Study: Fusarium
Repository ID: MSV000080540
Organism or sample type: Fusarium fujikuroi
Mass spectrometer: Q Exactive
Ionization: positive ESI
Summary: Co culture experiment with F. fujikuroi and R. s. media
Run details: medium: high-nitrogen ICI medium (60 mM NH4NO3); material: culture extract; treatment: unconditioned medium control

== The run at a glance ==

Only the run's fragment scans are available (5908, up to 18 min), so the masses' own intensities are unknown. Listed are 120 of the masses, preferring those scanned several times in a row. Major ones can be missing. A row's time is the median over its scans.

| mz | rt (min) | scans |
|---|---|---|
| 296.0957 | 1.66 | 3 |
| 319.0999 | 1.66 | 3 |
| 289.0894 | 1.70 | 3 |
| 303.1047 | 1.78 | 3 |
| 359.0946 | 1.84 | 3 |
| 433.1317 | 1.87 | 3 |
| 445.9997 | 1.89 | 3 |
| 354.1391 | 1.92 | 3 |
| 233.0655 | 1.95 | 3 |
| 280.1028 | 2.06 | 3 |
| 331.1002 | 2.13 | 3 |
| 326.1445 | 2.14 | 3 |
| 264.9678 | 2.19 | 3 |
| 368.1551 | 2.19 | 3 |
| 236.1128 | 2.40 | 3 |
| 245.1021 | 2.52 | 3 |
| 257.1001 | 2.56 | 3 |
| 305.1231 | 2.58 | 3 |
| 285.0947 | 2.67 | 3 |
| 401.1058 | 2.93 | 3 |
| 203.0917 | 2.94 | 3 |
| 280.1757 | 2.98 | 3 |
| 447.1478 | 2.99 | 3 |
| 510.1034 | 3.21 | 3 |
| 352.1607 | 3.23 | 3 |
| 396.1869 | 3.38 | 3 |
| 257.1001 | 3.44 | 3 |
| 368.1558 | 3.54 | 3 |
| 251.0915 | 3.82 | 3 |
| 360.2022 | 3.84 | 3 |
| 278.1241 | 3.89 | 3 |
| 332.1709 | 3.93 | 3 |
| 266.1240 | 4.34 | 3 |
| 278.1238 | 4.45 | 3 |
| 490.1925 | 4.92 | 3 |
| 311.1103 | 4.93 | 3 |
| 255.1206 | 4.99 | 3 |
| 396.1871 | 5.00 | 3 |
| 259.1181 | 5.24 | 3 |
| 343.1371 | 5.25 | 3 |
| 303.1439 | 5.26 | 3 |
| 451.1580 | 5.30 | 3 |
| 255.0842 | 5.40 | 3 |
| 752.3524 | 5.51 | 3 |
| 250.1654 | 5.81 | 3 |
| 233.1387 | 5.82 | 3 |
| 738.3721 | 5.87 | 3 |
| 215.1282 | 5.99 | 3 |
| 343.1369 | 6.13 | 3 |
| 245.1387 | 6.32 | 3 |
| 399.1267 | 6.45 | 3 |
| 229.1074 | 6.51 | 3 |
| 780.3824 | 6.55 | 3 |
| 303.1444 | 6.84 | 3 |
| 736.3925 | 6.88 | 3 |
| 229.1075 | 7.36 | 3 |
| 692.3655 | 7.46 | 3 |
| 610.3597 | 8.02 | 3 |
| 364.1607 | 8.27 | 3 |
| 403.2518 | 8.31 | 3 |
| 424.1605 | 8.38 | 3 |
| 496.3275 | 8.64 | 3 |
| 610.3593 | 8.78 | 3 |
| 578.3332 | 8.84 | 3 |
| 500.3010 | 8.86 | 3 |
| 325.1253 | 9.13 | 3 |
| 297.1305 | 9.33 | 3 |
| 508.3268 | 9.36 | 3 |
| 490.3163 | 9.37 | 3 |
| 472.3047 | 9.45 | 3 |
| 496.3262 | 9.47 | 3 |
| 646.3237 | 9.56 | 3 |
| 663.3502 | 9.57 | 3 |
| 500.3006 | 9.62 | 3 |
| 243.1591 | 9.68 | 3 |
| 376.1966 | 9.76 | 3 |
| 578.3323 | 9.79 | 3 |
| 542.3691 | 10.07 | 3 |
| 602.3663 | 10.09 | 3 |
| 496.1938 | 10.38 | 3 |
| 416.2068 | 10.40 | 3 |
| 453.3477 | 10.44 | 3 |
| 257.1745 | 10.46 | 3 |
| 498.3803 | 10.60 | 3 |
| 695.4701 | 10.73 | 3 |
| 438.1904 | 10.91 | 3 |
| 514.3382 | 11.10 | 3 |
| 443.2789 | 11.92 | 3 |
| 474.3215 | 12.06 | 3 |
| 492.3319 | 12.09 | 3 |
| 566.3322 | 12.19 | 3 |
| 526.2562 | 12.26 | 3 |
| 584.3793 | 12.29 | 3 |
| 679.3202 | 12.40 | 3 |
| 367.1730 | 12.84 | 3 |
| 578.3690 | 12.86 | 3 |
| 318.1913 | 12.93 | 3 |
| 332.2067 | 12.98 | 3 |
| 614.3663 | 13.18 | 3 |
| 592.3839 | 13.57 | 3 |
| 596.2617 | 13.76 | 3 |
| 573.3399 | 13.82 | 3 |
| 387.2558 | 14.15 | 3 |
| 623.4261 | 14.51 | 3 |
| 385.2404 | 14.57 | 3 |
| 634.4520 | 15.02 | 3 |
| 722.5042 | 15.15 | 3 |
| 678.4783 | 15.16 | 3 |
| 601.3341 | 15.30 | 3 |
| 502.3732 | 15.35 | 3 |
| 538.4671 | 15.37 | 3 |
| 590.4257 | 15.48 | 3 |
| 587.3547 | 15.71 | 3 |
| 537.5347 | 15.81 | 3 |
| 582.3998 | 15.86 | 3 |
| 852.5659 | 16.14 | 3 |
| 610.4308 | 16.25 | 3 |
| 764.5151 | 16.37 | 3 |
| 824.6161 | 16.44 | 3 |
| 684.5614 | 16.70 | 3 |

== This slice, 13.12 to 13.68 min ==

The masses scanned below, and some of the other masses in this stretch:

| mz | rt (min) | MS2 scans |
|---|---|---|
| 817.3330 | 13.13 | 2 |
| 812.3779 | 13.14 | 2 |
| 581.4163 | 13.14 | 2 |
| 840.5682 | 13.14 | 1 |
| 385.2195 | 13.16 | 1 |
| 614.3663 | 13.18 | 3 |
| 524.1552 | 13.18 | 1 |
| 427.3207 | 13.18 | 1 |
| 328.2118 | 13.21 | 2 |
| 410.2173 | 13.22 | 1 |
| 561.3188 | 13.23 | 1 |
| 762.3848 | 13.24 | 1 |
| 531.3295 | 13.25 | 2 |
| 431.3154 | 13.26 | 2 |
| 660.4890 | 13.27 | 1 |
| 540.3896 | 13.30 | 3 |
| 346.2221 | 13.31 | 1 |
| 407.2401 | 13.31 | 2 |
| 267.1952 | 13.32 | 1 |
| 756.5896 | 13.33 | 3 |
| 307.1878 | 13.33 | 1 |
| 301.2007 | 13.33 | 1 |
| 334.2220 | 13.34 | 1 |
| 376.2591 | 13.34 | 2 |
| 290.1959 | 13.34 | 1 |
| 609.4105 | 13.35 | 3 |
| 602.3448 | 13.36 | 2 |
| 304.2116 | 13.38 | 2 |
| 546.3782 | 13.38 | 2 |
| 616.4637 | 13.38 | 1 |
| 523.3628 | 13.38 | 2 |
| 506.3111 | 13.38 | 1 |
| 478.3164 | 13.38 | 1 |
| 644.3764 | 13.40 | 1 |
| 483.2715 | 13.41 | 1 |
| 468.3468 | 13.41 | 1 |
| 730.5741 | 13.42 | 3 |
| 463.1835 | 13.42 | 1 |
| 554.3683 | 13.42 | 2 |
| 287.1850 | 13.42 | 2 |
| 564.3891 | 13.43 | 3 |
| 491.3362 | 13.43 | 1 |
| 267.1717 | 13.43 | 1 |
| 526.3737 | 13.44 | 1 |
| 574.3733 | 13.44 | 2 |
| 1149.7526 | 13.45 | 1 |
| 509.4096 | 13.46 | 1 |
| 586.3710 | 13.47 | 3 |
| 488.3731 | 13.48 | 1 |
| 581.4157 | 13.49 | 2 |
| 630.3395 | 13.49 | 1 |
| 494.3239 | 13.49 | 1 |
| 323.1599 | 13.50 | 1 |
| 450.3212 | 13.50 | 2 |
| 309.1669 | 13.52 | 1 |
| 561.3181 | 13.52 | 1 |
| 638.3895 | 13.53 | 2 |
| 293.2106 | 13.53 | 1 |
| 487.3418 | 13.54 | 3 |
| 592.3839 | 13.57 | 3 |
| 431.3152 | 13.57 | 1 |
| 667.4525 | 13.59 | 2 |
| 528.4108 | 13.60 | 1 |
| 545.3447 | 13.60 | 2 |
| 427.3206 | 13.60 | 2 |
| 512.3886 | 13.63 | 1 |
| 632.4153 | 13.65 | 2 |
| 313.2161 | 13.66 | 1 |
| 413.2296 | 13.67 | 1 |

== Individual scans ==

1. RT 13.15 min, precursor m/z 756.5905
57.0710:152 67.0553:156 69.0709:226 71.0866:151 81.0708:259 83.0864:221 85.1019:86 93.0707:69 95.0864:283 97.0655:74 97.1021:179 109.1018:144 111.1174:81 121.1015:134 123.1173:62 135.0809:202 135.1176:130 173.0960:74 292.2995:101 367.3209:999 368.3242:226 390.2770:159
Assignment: Ion C43H83NO7P+, likely [M+H]+ of C43H82NO7P; structure open. Class: Glycerophospholipids.
Assigned peaks:
- 57.0710 = C4H9+
- 67.0553 = C5H7+
- 69.0709 = C5H9+
- 71.0866 = C5H11+
- 81.0708 = C6H9+
- 83.0864 = C6H11+
- 85.1019 = C6H13+
- 93.0707 = C7H9+
- 95.0864 = C7H11+
- 97.0655 = C6H9O+
- 97.1021 = C7H13+
- 109.1018 = C8H13+
- 111.1174 = C8H15+
- 121.1015 = C9H13+
- 123.1173 = C9H15+
- 135.0809 = C9H11O+
- 135.1176 = C10H15+
- 173.0960 = C12H13O+
- 292.2995 = C20H38N+
- 367.3209 = C23H43O3+
- 390.2770 = C20H41NO4P+

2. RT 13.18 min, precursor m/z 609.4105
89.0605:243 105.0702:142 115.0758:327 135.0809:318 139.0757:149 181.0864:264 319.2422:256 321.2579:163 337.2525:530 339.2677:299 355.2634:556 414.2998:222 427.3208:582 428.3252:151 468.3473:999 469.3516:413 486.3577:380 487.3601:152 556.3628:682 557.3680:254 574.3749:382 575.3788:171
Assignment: Ion C33H57N2O8+, likely [M+NH4]+ of C33H53NO8; structure open.
Structure candidates for C33H53NO8 [M+NH4]+, most likely first:
- CC(CCC(=O)NCC(=O)O)C1CCC2C3CCC4CC(OC(=O)CCCCCC(=O)O)CCC4(C)C3CC(O)C12C (in silico) (0.05)
- CC(CCC(=O)NCC(=O)O)C1CCC2C3C(O)CC4CC(OC(=O)CCCCCC(=O)O)CCC4(C)C3CCC12C (in silico) (0.05)
- not listed (0.90)
Assigned peaks:
- 105.0702 = C8H9+
- 115.0758 = C6H11O2+
- 135.0809 = C9H11O+
- 139.0757 = C8H11O2+
- 181.0864 = C10H13O3+
- 319.2422 = C24H31+
- 321.2579 = C24H33+
- 339.2677 = C24H35O+
- 355.2634 = C24H35O2+
- 427.3208 = C28H43O3+
- 468.3473 = C30H46NO3+
- 486.3577 = C30H48NO4+
- 556.3628 = C33H50NO6+ (2 H2O + NH3 lost)
- 574.3749 = C33H52NO7+ (H2O + NH3 lost)

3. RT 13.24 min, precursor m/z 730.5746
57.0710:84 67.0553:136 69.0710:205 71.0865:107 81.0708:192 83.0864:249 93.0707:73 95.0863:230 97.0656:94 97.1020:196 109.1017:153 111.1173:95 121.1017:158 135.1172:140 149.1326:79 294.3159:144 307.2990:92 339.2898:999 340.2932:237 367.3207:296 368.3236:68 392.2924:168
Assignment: Composition C41H81NO7P+; not identified further.
Assigned peaks:
- 57.0710 = C4H9+
- 67.0553 = C5H7+
- 69.0710 = C5H9+
- 71.0865 = C5H11+
- 81.0708 = C6H9+
- 83.0864 = C6H11+
- 93.0707 = C7H9+
- 95.0863 = C7H11+
- 97.0656 = C6H9O+
- 97.1020 = C7H13+
- 109.1017 = C8H13+
- 111.1173 = C8H15+
- 121.1017 = C9H13+
- 135.1172 = C10H15+
- 149.1326 = C11H17+
- 294.3159 = C20H40N+
- 307.2990 = C21H39O+
- 339.2898 = C21H39O3+
- 367.3207 = C23H43O3+
- 392.2924 = C20H43NO4P+

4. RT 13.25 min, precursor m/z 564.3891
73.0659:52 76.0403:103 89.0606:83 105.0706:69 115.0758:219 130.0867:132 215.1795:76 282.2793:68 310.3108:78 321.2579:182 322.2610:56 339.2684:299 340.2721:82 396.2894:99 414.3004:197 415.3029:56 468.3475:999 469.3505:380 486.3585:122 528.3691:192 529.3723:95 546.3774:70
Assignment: Ion C32H54NO7+, likely [M+H]+ of C32H53NO7; structure open. Class: Steroids and steroid derivatives.
Assigned peaks:
- 73.0659 = C4H9O+
- 76.0403 = C2H6NO2+
- 105.0706 = C8H9+
- 115.0758 = C6H11O2+
- 130.0867 = C6H12NO2+
- 215.1795 = C16H23+
- 282.2793 = C18H36NO+
- 310.3108 = C20H40NO+
- 339.2684 = C24H35O+
- 414.3004 = C26H40NO3+
- 468.3475 = C30H46NO3+
- 486.3585 = C30H48NO4+ (C2H6O3 lost)
- 528.3691 = C32H50NO5+ (2 H2O lost)

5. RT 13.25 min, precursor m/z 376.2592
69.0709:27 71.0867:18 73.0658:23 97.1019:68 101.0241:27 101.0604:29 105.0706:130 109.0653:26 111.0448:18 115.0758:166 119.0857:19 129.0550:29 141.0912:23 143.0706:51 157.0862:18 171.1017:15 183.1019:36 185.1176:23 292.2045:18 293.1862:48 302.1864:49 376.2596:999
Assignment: Best ion formula, uncertain: C21H34N3O3+.
Assigned peaks:
- 69.0709 = C5H9+
- 71.0867 = C5H11+
- 73.0658 = C4H9O+
- 97.1019 = C7H13+
- 101.0241 = C4H5O3+
- 101.0604 = C5H9O2+
- 105.0706 = C8H9+
- 109.0653 = C7H9O+
- 111.0448 = C6H7O2+
- 115.0758 = C6H11O2+
- 119.0857 = C9H11+
- 129.0550 = C6H9O3+
- 141.0912 = C8H13O2+
- 157.0862 = C8H13O3+
- 171.1017 = C9H15O3+
- 183.1019 = C10H15O3+
- 185.1176 = C10H17O3+
- 293.1862 = C16H25N2O3+ (C5H9N lost)
- 302.1864 = C17H24N3O2+ (C4H10O lost)
- 376.2596 = C21H34N3O3+ precursor

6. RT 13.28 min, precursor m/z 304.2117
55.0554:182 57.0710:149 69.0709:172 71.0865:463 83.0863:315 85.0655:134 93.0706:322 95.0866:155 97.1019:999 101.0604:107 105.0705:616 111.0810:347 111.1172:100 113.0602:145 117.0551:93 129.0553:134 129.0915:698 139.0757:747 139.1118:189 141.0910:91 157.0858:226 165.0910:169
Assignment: Ion C15H30NO5+, likely [M+NH4]+ of C15H26O5; structure open.
Assigned peaks:
- 55.0554 = C4H7+
- 57.0710 = C4H9+
- 69.0709 = C5H9+
- 71.0865 = C5H11+
- 83.0863 = C6H11+
- 85.0655 = C5H9O+
- 93.0706 = C7H9+
- 95.0866 = C7H11+
- 97.1019 = C7H13+
- 101.0604 = C5H9O2+
- 105.0705 = C8H9+
- 111.0810 = C7H11O+
- 111.1172 = C8H15+
- 113.0602 = C6H9O2+
- 117.0551 = C5H9O3+
- 129.0553 = C6H9O3+
- 129.0915 = C7H13O2+
- 139.0757 = C8H11O2+
- 139.1118 = C9H15O+
- 141.0910 = C8H13O2+
- 157.0858 = C8H13O3+
- 165.0910 = C10H13O2+

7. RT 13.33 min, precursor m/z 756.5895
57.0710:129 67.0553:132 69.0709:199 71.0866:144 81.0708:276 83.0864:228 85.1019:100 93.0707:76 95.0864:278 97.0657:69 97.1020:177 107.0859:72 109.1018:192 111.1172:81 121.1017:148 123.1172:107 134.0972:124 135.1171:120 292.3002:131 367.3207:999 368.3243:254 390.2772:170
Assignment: Ion C43H83NO7P+, likely [M+H]+ of C43H82NO7P; structure open. Class: Glycerophospholipids.
Assigned peaks:
- 57.0710 = C4H9+
- 67.0553 = C5H7+
- 69.0709 = C5H9+
- 71.0866 = C5H11+
- 81.0708 = C6H9+
- 83.0864 = C6H11+
- 85.1019 = C6H13+
- 93.0707 = C7H9+
- 95.0864 = C7H11+
- 97.0657 = C6H9O+
- 97.1020 = C7H13+
- 107.0859 = C8H11+
- 109.1018 = C8H13+
- 111.1172 = C8H15+
- 121.1017 = C9H13+
- 123.1172 = C9H15+
- 134.0972 = C9H12N+
- 135.1171 = C10H15+
- 292.3002 = C20H38N+
- 367.3207 = C23H43O3+
- 390.2772 = C20H41NO4P+

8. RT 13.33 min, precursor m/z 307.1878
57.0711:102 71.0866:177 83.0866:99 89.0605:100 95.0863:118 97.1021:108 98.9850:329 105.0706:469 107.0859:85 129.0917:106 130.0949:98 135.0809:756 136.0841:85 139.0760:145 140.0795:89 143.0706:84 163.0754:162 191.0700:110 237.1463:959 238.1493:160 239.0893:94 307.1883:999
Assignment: Best ion formula, uncertain: C16H28NaO4+.
Assigned peaks:
- 57.0711 = C4H9+
- 71.0866 = C5H11+
- 83.0866 = C6H11+
- 95.0863 = C7H11+
- 97.1021 = C7H13+
- 105.0706 = C8H9+
- 107.0859 = C8H11+
- 129.0917 = C7H13O2+
- 135.0809 = C9H11O+
- 139.0760 = C8H11O2+
- 163.0754 = C10H11O2+
- 237.1463 = C12H22NaO3+ (C4H6O lost)
- 307.1883 = C16H28NaO4+ precursor

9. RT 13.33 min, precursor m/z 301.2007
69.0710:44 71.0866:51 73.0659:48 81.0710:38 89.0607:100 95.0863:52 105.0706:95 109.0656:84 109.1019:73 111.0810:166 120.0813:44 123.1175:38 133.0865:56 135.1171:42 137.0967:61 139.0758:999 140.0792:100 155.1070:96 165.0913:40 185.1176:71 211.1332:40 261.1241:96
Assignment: Composition C16H29O5+; not identified further.
Assigned peaks:
- 69.0710 = C5H9+
- 71.0866 = C5H11+
- 73.0659 = C4H9O+
- 89.0607 = C4H9O2+
- 95.0863 = C7H11+
- 105.0706 = C8H9+
- 109.0656 = C7H9O+
- 109.1019 = C8H13+
- 111.0810 = C7H11O+
- 133.0865 = C6H13O3+
- 135.1171 = C10H15+
- 137.0967 = C9H13O+
- 139.0758 = C8H11O2+
- 155.1070 = C9H15O2+
- 165.0913 = C10H13O2+
- 185.1176 = C10H17O3+
- 211.1332 = C12H19O3+ (C4H10O2 lost)

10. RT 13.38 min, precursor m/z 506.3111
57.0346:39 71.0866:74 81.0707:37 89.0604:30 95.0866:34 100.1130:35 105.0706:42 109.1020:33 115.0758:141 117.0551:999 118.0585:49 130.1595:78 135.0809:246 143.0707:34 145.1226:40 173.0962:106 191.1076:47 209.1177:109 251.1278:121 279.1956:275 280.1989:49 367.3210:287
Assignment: Ion C28H44NO7+, likely [M+NH4]+ of C28H40O7; structure open.
Assigned peaks:
- 71.0866 = C5H11+
- 105.0706 = C8H9+
- 115.0758 = C6H11O2+
- 117.0551 = C5H9O3+
- 135.0809 = C9H11O+
- 145.1226 = C8H17O2+
- 173.0962 = C12H13O+
- 191.1076 = C12H15O2+
- 209.1177 = C12H17O3+
- 251.1278 = C14H19O4+
- 279.1956 = C17H27O3+

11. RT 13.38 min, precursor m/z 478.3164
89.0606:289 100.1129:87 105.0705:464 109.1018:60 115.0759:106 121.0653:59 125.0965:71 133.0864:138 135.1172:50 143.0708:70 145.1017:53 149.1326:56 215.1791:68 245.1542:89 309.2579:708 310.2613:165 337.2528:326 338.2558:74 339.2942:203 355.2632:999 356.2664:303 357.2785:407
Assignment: Best ion formula, uncertain: C27H44NO6+.
Assigned peaks:
- 105.0705 = C8H9+
- 109.1018 = C8H13+
- 115.0759 = C6H11O2+
- 121.0653 = C8H9O+
- 125.0965 = C8H13O+
- 135.1172 = C10H15+
- 145.1017 = C11H13+
- 149.1326 = C11H17+
- 215.1791 = C16H23+
- 245.1542 = C16H21O2+
- 309.2579 = C23H33+
- 337.2528 = C24H33O+
- 339.2942 = C24H37N+•
- 355.2632 = C24H35O2+
- 357.2785 = C24H37O2+

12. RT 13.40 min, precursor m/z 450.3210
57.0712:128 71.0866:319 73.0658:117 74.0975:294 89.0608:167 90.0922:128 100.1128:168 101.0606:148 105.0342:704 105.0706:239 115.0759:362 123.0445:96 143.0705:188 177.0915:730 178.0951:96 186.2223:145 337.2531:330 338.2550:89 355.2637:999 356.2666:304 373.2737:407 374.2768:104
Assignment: Composition C26H44NO5+; not identified further.
Assigned peaks:
- 71.0866 = C5H11+
- 73.0658 = C4H9O+
- 101.0606 = C5H9O2+
- 105.0342 = C7H5O+
- 105.0706 = C8H9+
- 115.0759 = C6H11O2+
- 123.0445 = C7H7O2+
- 177.0915 = C11H13O2+
- 186.2223 = C12H28N+
- 337.2531 = C24H33O+
- 355.2637 = C24H35O2+
- 373.2737 = C24H37O3+ (C2H7NO2 lost)

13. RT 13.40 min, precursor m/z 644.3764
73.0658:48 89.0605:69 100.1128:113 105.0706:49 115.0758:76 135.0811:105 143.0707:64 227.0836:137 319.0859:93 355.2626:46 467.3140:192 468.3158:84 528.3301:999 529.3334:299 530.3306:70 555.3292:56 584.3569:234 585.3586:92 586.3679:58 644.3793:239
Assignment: Losses from the precursor: C2H4O2 to 584.3569. Low-mass fragments fit 135.0811 C9H11O+, 100.1128 C6H14N+, 89.0605 C4H9O2+. Ranked ion formulas (unconfirmed): C34H55NNaO9+ 0.11. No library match.

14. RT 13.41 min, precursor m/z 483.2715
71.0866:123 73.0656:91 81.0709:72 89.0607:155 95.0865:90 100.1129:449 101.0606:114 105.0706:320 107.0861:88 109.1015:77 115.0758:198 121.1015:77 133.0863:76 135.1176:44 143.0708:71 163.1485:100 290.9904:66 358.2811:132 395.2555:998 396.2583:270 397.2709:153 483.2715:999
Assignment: Best ion formula, uncertain: C27H40NaO6+.
Assigned peaks:
- 71.0866 = C5H11+
- 73.0656 = C4H9O+
- 81.0709 = C6H9+
- 95.0865 = C7H11+
- 101.0606 = C5H9O2+
- 105.0706 = C8H9+
- 107.0861 = C8H11+
- 109.1015 = C8H13+
- 115.0758 = C6H11O2+
- 121.1015 = C9H13+
- 135.1176 = C10H15+
- 163.1485 = C12H19+
- 395.2555 = C24H36NaO3+ (C3H4O3 lost)
- 397.2709 = C24H38NaO3+ (C3H2O3 lost)
- 483.2715 = C27H40NaO6+ precursor

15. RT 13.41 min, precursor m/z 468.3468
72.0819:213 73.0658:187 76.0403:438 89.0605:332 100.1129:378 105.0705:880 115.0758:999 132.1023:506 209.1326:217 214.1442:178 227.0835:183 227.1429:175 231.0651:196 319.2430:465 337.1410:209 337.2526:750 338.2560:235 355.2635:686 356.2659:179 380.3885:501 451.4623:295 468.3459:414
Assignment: Best ion formula, uncertain: C30H46NO3+. Another ion of the same compound would help confirm this.
Assigned peaks:
- 72.0819 = C4H10N+
- 73.0658 = C4H9O+
- 76.0403 = C2H6NO2+
- 100.1129 = C6H14N+
- 105.0705 = C8H9+
- 115.0758 = C6H11O2+
- 132.1023 = C6H14NO2+
- 209.1326 = C16H17+
- 214.1442 = C11H20NO3+
- 227.1429 = C16H19O+
- 319.2430 = C24H31+
- 337.2526 = C24H33O+
- 355.2635 = C24H35O2+
- 468.3459 = C30H46NO3+ precursor

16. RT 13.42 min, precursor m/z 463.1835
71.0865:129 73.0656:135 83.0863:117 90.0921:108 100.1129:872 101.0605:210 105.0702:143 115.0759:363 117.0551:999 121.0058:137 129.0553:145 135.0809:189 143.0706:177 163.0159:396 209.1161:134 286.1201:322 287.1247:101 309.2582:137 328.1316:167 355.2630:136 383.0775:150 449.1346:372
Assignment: Low-mass fragments fit 129.0553 C6H9O3+, 117.0551 C5H9O3+, 115.0759 C6H11O2+, 105.0702 C8H9+, 101.0605 C5H9O2+, 100.1129 C6H14N+, 90.0921 C4H12NO+, 83.0863 C6H11+, 73.0656 C4H9O+, 71.0865 C5H11+. No confident formula. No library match.

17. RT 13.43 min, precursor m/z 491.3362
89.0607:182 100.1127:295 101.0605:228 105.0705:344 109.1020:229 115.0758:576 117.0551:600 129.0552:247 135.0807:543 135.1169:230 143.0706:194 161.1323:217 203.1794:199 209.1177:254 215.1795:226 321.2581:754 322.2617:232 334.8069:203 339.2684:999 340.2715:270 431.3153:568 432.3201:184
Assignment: Best ion formula, uncertain: C29H47O6+.
Structure candidates for C29H46O6 [M+H]+, most likely first:
- COC(=O)CCC(C)C1CCC2C3CCC4CC(OC(C)=O)CCC4(C)C3CC(OC(C)=O)C12C (0.15)
- Chenodeoxycholic acid diacetate methyl ester, COC(=O)CCC(C)C1CCC2C3C(OC(C)=O)CC4CC(OC(C)=O)CCC4(C)C3CCC12C (0.03)
- not listed (0.82)
Assigned peaks:
- 101.0605 = C5H9O2+
- 105.0705 = C8H9+
- 109.1020 = C8H13+
- 115.0758 = C6H11O2+
- 117.0551 = C5H9O3+
- 129.0552 = C6H9O3+
- 135.0807 = C9H11O+
- 135.1169 = C10H15+
- 161.1323 = C12H17+
- 203.1794 = C15H23+
- 209.1177 = C12H17O3+
- 215.1795 = C16H23+
- 339.2684 = C24H35O+
- 431.3153 = C27H43O4+ (C2H4O2 lost)

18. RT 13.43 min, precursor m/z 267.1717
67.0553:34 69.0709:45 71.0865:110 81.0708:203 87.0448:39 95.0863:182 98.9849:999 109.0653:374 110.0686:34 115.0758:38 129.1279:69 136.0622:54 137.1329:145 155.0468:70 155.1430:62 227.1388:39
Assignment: Ion C12H28O4P+, likely [M+H]+ of C12H27O4P; structure open.
Assigned peaks:
- 69.0709 = C5H9+
- 71.0865 = C5H11+
- 81.0708 = C6H9+
- 95.0863 = C7H11+
- 98.9849 = H4O4P+
- 109.0653 = C7H9O+
- 129.1279 = C8H17O+
- 137.1329 = C10H17+
- 155.0468 = C4H12O4P+
- 155.1430 = C10H19O+

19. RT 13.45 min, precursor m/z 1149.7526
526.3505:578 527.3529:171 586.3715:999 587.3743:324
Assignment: This mass peaks at the same time as that of scan 4, and the two masses fit one molecule, C32H53NO7, as [M+H]+ there and [2M+Na]+ here. The ion is then C64H106N2NaO14+.

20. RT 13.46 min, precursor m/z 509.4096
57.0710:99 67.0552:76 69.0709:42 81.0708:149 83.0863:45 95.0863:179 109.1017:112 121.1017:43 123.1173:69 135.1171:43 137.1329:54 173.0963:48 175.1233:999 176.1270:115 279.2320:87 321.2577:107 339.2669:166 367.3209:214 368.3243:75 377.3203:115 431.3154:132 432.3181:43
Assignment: Best ion formula, uncertain: C33H53N2O2+.
Assigned peaks:
- 57.0710 = C4H9+
- 67.0552 = C5H7+
- 69.0709 = C5H9+
- 81.0708 = C6H9+
- 83.0863 = C6H11+
- 95.0863 = C7H11+
- 109.1017 = C8H13+
- 121.1017 = C9H13+
- 123.1173 = C9H15+
- 135.1171 = C10H15+
- 137.1329 = C10H17+
- 173.0963 = C12H13O+
- 175.1233 = C11H15N2+
- 279.2320 = C18H31O2+
- 321.2577 = C24H33+
- 377.3203 = C28H41+

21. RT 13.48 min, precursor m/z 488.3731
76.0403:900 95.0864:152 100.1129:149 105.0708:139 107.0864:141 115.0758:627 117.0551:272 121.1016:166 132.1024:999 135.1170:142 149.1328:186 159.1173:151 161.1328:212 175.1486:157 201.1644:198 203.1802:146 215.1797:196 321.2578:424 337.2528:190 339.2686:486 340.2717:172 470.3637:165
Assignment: Composition C30H50NO4+; not identified further.
Assigned peaks:
- 76.0403 = C2H6NO2+
- 95.0864 = C7H11+
- 100.1129 = C6H14N+
- 105.0708 = C8H9+
- 107.0864 = C8H11+
- 115.0758 = C6H11O2+
- 117.0551 = C5H9O3+
- 121.1016 = C9H13+
- 132.1024 = C6H14NO2+
- 135.1170 = C10H15+
- 149.1328 = C11H17+
- 159.1173 = C12H15+
- 161.1328 = C12H17+
- 175.1486 = C13H19+
- 201.1644 = C15H21+
- 203.1802 = C15H23+
- 215.1797 = C16H23+
- 339.2686 = C24H35O+
- 470.3637 = C30H48NO3+ (H2O lost)

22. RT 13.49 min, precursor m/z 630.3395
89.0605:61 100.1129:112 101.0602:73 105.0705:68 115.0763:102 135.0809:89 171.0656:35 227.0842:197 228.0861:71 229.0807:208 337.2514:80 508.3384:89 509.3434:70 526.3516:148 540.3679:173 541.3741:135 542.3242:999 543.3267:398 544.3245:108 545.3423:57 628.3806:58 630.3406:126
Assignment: Best ion formula, uncertain: C33H53KNO8+. Another ion of the same compound would help confirm this.
Assigned peaks:
- 100.1129 = C6H14N+
- 101.0602 = C5H9O2+
- 105.0705 = C8H9+
- 115.0763 = C6H11O2+
- 135.0809 = C9H11O+
- 227.0842 = C13H16KO+
- 337.2514 = C19H38KO2+
- 509.3434 = C31H50KO3+
- 542.3242 = C30H49KNO5+ (C3H4O3 lost)
- 630.3406 = C33H53KNO8+ precursor

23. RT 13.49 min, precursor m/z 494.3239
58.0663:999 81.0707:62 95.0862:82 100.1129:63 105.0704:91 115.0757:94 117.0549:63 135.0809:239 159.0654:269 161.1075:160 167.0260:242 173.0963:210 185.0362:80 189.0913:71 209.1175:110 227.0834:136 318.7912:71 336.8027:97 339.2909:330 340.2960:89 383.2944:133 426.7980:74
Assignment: Best ion formula, uncertain: C24H49NO7P+.
Assigned peaks:
- 58.0663 = C3H8N+
- 81.0707 = C6H9+
- 95.0862 = C7H11+
- 100.1129 = C6H14N+
- 105.0704 = C8H9+
- 115.0757 = C6H11O2+
- 117.0549 = C5H9O3+
- 135.0809 = C9H11O+
- 159.0654 = C7H11O4+
- 173.0963 = C12H13O+
- 185.0362 = C8H10O3P+
- 189.0913 = C12H13O2+
- 209.1175 = C12H17O3+
- 227.0834 = C11H16O3P+
- 339.2909 = C21H39O3+
- 383.2944 = C19H44O5P+

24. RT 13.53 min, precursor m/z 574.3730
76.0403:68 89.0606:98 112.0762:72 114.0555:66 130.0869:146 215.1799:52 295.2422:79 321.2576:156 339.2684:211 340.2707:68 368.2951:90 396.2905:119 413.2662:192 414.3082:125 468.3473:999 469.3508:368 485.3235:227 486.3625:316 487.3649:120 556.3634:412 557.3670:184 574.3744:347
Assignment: Best ion formula, uncertain: C33H52NO7+.
Assigned peaks:
- 76.0403 = C2H6NO2+
- 112.0762 = C6H10NO+
- 114.0555 = C5H8NO2+
- 130.0869 = C6H12NO2+
- 215.1799 = C16H23+
- 295.2422 = C22H31+
- 321.2576 = C24H33+
- 339.2684 = C24H35O+
- 368.2951 = C25H38NO+
- 396.2905 = C26H38NO2+
- 468.3473 = C30H46NO3+
- 556.3634 = C33H50NO6+ (H2O lost)
- 574.3744 = C33H52NO7+ precursor

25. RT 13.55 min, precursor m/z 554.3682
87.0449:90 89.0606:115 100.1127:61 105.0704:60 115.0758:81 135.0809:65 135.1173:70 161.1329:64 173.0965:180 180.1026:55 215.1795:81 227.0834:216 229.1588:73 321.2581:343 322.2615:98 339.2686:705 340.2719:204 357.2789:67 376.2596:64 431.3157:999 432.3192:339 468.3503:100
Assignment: Best ion formula, uncertain: C30H52NO8+.

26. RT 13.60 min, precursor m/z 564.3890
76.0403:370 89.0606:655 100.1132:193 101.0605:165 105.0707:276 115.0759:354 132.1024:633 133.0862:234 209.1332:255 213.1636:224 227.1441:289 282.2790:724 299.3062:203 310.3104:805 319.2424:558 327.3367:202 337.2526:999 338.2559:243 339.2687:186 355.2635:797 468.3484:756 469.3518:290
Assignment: Ion C32H54NO7+, likely [M+H]+ of C32H53NO7; structure open. Class: Steroids and steroid derivatives.
Assigned peaks:
- 76.0403 = C2H6NO2+
- 100.1132 = C6H14N+
- 101.0605 = C5H9O2+
- 105.0707 = C8H9+
- 115.0759 = C6H11O2+
- 132.1024 = C6H14NO2+
- 209.1332 = C16H17+
- 213.1636 = C16H21+
- 227.1441 = C16H19O+
- 282.2790 = C18H36NO+
- 310.3104 = C20H40NO+
- 339.2687 = C24H35O+
- 355.2635 = C24H35O2+
- 468.3484 = C30H46NO3+

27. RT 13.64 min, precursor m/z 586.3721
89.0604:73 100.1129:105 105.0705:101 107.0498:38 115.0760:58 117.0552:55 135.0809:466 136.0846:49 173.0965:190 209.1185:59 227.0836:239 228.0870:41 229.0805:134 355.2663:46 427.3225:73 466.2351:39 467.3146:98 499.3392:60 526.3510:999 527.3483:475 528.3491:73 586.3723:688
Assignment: This mass peaks at the same time as that of scan 4, and together they fit one molecule, C32H53NO7, as [M+H]+ there and [M+Na]+ here. So this ion is probably C32H53NNaO7+.
Assigned peaks:
- 100.1129 = C6H14N+
- 105.0705 = C8H9+
- 115.0760 = C6H11O2+
- 117.0552 = C5H9O3+
- 135.0809 = C9H11O+
- 173.0965 = C12H13O+
- 209.1185 = C12H17O3+
- 355.2663 = C24H35O2+
- 427.3225 = C28H43O3+
- 467.3146 = C28H44NaO4+
- 499.3392 = C29H48NaO5+ (C3H5NO2 lost)
- 526.3510 = C30H49NNaO5+ (C2H4O2 lost)
- 586.3723 = C32H53NNaO7+ precursor

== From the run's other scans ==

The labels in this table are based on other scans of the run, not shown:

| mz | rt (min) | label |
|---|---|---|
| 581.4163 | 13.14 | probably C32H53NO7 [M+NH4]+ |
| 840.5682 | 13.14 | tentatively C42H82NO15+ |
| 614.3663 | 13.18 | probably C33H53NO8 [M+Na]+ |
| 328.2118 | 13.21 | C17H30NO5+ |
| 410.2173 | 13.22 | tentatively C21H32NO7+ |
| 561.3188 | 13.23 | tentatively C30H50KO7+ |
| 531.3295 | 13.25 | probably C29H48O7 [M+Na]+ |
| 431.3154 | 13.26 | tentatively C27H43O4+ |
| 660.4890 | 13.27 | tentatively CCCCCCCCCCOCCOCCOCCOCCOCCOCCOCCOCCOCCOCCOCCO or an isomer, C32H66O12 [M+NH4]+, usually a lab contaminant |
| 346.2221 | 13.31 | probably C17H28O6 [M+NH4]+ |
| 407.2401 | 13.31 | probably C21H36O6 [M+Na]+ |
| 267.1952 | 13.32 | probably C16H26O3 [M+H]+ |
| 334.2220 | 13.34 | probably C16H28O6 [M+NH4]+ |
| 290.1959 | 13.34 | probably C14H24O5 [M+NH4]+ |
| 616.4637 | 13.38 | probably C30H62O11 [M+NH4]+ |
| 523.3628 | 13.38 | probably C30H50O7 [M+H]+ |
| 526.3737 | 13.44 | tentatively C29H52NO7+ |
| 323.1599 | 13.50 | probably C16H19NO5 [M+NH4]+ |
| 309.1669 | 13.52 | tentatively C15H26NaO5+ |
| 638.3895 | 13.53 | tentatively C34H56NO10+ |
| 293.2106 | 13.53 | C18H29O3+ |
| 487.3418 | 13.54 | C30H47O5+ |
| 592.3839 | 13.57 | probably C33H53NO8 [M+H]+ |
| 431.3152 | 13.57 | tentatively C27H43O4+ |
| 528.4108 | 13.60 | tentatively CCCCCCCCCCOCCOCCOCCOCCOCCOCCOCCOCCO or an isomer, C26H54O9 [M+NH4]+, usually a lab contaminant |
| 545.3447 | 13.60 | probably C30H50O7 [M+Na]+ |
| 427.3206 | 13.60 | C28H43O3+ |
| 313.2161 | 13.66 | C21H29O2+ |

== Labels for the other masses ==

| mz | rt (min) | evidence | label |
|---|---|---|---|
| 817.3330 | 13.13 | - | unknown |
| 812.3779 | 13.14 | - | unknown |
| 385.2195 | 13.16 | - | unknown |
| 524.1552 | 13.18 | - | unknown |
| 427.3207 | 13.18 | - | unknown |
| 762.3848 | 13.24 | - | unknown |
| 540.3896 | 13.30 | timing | probably [M+NH4]+ of the molecule that gives 523.3628 (C30H50O7) |
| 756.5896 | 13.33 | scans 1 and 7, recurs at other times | probably C43H82NO7P [M+H]+ (perhaps background, or a peak's tail) |
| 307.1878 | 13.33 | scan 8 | tentatively C16H28NaO4+ |
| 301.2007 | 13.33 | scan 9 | C16H29O5+ |
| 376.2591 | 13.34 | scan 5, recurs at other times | tentatively C21H34N3O3+ (perhaps background, or a peak's tail) |
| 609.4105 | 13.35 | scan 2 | probably C33H53NO8 [M+NH4]+ |
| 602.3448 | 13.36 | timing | probably [M+K]+ of the molecule that gives 564.3891 (C32H53NO7) |
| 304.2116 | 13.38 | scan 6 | probably C15H26O5 [M+NH4]+ |
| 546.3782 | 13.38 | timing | probably [M+H-H2O]+ of the molecule that gives 564.3891 (C32H53NO7) |
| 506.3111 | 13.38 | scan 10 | probably C28H40O7 [M+NH4]+ |
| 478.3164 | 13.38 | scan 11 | tentatively C27H44NO6+ |
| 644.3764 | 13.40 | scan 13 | unknown |
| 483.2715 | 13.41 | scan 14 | tentatively C27H40NaO6+ |
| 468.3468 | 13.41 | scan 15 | tentatively C30H46NO3+ |
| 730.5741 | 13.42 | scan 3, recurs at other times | C41H81NO7P+ (perhaps background, or a peak's tail) |
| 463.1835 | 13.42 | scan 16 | unknown |
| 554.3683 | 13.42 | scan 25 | tentatively C30H52NO8+ |
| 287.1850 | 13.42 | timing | probably [M+H]+ of the molecule that gives 304.2116 (C15H26O5) |
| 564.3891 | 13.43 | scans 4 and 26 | probably C32H53NO7 [M+H]+ |
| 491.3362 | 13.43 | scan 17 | tentatively C29H47O6+ |
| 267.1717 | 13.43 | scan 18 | probably C12H27O4P [M+H]+ |
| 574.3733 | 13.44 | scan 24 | tentatively C33H52NO7+ |
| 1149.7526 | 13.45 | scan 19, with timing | probably [2M+Na]+ of the molecule that gives 564.3891 (C32H53NO7) |
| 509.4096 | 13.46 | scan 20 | tentatively C33H53N2O2+ |
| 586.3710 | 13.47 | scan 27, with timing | probably [M+Na]+ of the molecule that gives 564.3891 (C32H53NO7) |
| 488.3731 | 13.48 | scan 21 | C30H50NO4+ |
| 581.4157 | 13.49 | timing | probably [M+NH4]+ of the molecule that gives 564.3891 (C32H53NO7) |
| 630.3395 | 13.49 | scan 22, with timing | probably [M+K]+ of the molecule that gives 592.3839 (C33H53NO8) |
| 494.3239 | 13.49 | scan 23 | tentatively C24H49NO7P+ |
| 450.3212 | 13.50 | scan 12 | C26H44NO5+ |
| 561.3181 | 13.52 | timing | probably [M+K]+ of the molecule that gives 545.3447 (C30H50O7) |
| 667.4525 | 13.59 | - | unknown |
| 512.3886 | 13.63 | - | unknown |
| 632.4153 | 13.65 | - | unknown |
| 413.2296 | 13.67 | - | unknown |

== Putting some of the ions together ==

- At 13.38 min, 2 masses probably come from one molecule, C15H26O5: 304.2116 [M+NH4]+ and 287.1850 [M+H]+.
- At 13.38 min, 2 masses probably come from one molecule, C30H50O7: 523.3628 [M+H]+ and 540.3896 [M+NH4]+.
- At 13.43 min, 6 masses probably come from one molecule, C32H53NO7: 564.3891 [M+H]+, 586.3710 [M+Na]+, 581.4157 [M+NH4]+, 602.3448 [M+K]+, 546.3782 [M+H-H2O]+ and 1149.7526 [2M+Na]+.
- At 13.57 min, 2 masses probably come from one molecule, C33H53NO8: 592.3839 [M+H]+ and 630.3395 [M+K]+.
- At 13.60 min, 2 masses probably come from one molecule, C30H50O7: 545.3447 [M+Na]+ and 561.3181 [M+K]+.